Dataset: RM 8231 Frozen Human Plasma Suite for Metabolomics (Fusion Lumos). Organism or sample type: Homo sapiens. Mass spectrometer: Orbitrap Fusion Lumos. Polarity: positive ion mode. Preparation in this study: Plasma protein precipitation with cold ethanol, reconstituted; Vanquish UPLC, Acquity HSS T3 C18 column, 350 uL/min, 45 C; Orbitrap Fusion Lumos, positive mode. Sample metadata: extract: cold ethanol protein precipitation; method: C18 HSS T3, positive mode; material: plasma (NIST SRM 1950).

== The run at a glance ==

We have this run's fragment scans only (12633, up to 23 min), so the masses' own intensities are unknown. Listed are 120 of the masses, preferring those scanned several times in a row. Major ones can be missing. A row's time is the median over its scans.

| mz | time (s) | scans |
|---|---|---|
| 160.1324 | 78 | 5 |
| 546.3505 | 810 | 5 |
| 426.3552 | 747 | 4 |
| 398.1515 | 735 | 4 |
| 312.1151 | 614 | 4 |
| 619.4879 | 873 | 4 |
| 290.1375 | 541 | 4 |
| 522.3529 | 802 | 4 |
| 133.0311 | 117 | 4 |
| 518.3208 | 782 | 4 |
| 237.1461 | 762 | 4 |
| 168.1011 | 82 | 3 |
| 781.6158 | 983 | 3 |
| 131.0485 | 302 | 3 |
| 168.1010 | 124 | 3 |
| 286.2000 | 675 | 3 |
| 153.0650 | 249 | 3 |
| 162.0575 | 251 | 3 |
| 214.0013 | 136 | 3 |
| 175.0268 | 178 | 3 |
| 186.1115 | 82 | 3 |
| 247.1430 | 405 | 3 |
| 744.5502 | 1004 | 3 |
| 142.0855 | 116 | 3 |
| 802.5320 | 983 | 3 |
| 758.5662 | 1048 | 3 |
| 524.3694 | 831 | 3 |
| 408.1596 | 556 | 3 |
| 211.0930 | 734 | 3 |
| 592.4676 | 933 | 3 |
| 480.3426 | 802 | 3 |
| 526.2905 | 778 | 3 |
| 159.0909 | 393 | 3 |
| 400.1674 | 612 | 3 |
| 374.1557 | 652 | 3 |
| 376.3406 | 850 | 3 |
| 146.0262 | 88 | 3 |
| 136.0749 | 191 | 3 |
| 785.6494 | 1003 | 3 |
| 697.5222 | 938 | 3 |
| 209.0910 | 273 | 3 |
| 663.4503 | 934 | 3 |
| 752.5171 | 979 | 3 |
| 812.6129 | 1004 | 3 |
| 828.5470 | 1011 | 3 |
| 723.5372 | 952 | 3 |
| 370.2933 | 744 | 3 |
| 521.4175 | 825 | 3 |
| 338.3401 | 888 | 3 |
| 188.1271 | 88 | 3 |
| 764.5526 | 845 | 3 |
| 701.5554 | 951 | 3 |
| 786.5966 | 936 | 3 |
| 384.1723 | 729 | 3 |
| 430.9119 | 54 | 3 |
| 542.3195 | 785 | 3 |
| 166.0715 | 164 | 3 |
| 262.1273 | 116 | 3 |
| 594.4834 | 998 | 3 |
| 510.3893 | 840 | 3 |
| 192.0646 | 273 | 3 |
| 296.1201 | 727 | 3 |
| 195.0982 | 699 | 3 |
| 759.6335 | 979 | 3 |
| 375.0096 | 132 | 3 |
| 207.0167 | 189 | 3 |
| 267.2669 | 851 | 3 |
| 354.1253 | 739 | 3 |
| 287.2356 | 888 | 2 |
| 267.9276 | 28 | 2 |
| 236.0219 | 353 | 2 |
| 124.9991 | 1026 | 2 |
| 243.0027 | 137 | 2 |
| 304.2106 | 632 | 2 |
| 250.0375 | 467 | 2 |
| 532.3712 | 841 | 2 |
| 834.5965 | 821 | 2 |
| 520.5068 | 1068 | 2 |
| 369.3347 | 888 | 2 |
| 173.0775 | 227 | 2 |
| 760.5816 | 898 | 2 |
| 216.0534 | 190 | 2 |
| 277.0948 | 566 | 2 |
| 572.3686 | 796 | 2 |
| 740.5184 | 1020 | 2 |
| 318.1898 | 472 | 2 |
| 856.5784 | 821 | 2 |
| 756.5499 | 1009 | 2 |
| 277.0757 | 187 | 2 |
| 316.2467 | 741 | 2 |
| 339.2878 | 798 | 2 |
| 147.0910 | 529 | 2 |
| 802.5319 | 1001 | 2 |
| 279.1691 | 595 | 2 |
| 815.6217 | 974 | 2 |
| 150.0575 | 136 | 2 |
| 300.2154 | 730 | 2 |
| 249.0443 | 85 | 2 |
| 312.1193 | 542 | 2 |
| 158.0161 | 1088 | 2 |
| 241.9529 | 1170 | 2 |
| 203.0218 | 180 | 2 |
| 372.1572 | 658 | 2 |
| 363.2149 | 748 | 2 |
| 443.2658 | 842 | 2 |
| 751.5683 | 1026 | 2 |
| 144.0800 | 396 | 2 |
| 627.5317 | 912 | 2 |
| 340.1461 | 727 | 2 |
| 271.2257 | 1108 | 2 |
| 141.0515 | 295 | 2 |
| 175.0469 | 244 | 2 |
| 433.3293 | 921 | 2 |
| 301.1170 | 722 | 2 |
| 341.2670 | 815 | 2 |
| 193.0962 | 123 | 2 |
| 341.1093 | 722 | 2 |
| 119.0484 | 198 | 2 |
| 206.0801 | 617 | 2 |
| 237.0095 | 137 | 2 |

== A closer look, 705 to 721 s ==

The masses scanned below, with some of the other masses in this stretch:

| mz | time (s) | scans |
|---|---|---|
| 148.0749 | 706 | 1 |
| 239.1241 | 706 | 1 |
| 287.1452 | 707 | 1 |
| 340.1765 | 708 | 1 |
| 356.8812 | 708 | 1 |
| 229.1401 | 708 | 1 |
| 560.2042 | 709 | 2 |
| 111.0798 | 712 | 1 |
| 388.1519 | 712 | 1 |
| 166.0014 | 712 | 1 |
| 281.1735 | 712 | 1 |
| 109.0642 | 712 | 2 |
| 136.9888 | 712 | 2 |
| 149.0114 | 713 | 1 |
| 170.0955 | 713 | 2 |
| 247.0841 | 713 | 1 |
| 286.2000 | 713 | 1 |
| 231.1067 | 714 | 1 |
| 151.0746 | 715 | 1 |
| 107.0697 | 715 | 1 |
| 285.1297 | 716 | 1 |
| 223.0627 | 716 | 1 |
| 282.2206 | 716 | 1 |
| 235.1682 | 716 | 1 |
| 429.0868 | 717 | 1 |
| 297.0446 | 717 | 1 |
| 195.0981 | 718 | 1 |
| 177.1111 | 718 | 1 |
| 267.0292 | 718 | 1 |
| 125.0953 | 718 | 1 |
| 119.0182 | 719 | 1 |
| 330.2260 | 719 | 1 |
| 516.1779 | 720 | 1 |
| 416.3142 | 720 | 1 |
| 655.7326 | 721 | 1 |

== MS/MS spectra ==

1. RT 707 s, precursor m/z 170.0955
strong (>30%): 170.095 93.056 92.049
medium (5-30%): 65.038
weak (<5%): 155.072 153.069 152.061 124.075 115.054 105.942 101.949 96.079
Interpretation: Putatively Diphenylamine (C12H11N, [M+H]+): c1ccc(Nc2ccccc2)cc1. Compound class: Benzene and substituted derivatives.

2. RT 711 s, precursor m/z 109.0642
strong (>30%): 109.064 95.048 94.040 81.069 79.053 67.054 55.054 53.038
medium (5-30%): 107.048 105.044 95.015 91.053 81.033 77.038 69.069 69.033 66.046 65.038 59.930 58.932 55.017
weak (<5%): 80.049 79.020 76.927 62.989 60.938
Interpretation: C7H9O+; most likely C7H8O as [M+H]+. No structure assigned.

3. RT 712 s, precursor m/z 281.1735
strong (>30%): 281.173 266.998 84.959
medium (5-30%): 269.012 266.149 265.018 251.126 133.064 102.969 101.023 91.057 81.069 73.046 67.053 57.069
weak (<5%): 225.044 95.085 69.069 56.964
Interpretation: Tentative composition C16H25O4+. Some main peaks are unassigned, so the spectrum may be mixed.

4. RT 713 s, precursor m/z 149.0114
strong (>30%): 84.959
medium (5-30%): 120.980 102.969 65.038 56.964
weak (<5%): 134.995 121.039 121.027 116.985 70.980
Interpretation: Probably not a sample metabolite as such: calcium adduct ion, CaC3H9O4+. This scan alone may not settle the call.

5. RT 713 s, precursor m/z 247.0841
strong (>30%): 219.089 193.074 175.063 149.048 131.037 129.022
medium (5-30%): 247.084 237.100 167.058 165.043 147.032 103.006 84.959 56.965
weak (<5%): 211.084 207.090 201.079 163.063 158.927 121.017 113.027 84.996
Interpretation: Probably not a sample metabolite as such: calcium adduct ion, CaC9H19O5+.

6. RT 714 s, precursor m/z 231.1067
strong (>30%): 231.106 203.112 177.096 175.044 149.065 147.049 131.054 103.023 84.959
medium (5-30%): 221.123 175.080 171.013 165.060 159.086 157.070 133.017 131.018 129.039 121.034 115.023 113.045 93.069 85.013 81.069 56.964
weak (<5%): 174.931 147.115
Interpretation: Mass differences fit CO to 203.112, C4H8 to 175.044.

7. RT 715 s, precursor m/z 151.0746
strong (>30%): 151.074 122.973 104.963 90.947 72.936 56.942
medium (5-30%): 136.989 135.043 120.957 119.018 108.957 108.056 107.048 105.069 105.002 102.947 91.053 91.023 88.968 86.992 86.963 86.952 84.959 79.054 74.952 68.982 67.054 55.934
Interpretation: Tentative composition C9H11O2+. This ion alone may not settle the call. Some main peaks are unassigned, so the spectrum may be mixed.

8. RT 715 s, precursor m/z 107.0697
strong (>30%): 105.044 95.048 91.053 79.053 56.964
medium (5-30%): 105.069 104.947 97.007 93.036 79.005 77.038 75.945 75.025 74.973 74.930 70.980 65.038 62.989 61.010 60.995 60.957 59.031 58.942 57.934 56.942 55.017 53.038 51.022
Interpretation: Tentative composition C4H11O3+. This spectrum alone may not be enough to confirm it. Some main peaks are unassigned, so the spectrum may be mixed.

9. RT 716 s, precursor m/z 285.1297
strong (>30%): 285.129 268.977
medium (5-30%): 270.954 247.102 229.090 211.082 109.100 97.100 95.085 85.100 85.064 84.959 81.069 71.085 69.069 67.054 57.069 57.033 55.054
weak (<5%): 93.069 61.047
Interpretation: By mass alone: 95.085 C7H11+, 81.069 C6H9+, 71.085 C5H11+, 69.069 C5H9+, 57.069 C4H9+.

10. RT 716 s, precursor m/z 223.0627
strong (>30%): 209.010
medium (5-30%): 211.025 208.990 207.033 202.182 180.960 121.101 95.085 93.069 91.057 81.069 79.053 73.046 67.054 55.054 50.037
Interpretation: By mass alone: 95.085 C7H11+, 93.069 C7H9+, 79.053 C6H7+, 67.054 C5H7+, 55.054 C4H7+.

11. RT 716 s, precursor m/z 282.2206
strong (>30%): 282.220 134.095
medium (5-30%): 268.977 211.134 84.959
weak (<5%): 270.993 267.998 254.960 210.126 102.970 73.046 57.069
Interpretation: Ion formula C20H28N+; adduct and structure open. Likely class: Benzene and substituted derivatives.
Candidates for C20H27N [M+H]+, with the chance of each:
- N-phenyl-4-(2,4,4-trimethylpentan-2-yl)aniline, CC(C)(C)CC(C)(C)c1ccc(Nc2ccccc2)cc1 (15%)
- DBDPA, CC(C)(C)c1ccc(Nc2ccc(C(C)(C)C)cc2)cc1 (4%)
- something else (81%)

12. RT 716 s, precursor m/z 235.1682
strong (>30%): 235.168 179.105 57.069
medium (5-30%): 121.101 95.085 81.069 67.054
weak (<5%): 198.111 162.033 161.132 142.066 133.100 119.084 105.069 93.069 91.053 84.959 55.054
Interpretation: Ion formula C15H23O2+; adduct and structure open.

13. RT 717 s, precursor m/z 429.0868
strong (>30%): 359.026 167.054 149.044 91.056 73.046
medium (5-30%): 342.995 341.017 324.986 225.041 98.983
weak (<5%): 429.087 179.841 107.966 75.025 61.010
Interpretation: Likely siloxane background ion.

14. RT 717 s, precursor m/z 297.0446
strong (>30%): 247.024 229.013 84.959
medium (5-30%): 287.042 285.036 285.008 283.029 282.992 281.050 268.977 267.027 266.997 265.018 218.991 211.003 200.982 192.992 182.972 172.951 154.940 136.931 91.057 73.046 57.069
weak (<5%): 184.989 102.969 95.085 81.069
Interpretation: Tentative composition C13H14ClN2O2S+. Some main peaks are unassigned, so the spectrum may be mixed.

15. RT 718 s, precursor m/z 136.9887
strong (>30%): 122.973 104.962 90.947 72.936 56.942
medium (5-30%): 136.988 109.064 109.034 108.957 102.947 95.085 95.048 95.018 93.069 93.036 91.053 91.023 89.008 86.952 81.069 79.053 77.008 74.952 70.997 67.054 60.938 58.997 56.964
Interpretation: Probably not a sample metabolite as such: iron adduct ion, FeC2H9O3+.

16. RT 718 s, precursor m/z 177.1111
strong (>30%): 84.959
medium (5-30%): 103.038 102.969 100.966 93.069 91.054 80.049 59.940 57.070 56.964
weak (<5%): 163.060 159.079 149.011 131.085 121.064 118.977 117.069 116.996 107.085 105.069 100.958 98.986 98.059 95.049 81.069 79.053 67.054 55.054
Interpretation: Tentative composition C8H17O4+. Some main peaks are unassigned, so the spectrum may be mixed.

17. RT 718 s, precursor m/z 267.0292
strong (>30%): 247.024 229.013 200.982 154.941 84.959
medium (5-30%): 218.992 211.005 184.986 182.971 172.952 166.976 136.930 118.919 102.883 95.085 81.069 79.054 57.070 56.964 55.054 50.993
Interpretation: Likely metal adduct ion.

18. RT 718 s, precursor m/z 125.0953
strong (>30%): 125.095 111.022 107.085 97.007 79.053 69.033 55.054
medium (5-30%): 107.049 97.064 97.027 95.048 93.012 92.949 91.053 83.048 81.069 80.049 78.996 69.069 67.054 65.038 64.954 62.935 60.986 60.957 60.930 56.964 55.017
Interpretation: C8H13O+; most likely C8H12O as [M+H]+. No structure assigned.

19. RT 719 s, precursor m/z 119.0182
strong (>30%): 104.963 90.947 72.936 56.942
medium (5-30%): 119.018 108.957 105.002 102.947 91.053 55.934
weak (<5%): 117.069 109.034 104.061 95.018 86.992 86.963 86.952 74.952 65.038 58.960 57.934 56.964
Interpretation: Likely inorganic or metal-containing ion.

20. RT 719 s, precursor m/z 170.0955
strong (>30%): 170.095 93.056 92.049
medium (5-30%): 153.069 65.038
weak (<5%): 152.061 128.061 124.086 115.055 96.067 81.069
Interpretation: Ion formula C12H12N+; adduct and structure open. Likely class: Benzene and substituted derivatives.

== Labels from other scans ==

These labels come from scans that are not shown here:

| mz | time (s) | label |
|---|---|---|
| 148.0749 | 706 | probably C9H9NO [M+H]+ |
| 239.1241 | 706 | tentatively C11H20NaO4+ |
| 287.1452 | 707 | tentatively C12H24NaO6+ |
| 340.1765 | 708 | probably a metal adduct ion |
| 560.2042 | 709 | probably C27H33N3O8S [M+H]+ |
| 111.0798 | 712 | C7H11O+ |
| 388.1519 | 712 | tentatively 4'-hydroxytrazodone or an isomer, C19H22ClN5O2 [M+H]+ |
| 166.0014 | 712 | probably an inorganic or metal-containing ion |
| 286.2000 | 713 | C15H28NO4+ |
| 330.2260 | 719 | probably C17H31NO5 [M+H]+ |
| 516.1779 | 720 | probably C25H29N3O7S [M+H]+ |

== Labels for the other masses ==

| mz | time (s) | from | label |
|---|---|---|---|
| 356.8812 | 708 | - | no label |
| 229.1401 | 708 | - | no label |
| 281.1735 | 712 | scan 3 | tentatively C16H25O4+ (the spectrum may be mixed) |
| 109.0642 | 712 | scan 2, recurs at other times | probably C7H8O [M+H]+ (perhaps background, or a peak's tail) |
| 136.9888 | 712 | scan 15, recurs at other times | probably an iron adduct ion (perhaps background, or a peak's tail) |
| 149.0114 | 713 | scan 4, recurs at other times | probably a calcium adduct ion (perhaps background, or a peak's tail) |
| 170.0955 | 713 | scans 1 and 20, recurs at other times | putatively Diphenylamine, C12H11N [M+H]+ (perhaps background, or a peak's tail) |
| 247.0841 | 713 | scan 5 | probably a calcium adduct ion |
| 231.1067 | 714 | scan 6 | no label |
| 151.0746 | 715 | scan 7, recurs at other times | tentatively C9H11O2+ (the spectrum may be mixed) (perhaps background, or a peak's tail) |
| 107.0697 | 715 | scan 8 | tentatively C4H11O3+ (the spectrum may be mixed) |
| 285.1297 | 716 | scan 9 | no label |
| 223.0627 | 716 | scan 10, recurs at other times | no label (perhaps background, or a peak's tail) |
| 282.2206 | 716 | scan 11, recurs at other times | C20H28N+ (perhaps background, or a peak's tail) |
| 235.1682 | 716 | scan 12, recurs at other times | C15H23O2+ (perhaps background, or a peak's tail) |
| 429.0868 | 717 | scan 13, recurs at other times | probably a siloxane background ion (perhaps background, or a peak's tail) |
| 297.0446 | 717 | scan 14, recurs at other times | tentatively C13H14ClN2O2S+ (the spectrum may be mixed) (perhaps background, or a peak's tail) |
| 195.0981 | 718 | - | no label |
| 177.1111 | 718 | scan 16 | tentatively C8H17O4+ (the spectrum may be mixed) |
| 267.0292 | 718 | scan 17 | probably a metal adduct ion |
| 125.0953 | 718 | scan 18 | probably C8H12O [M+H]+ |
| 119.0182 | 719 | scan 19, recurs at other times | probably an inorganic or metal-containing ion (perhaps background, or a peak's tail) |
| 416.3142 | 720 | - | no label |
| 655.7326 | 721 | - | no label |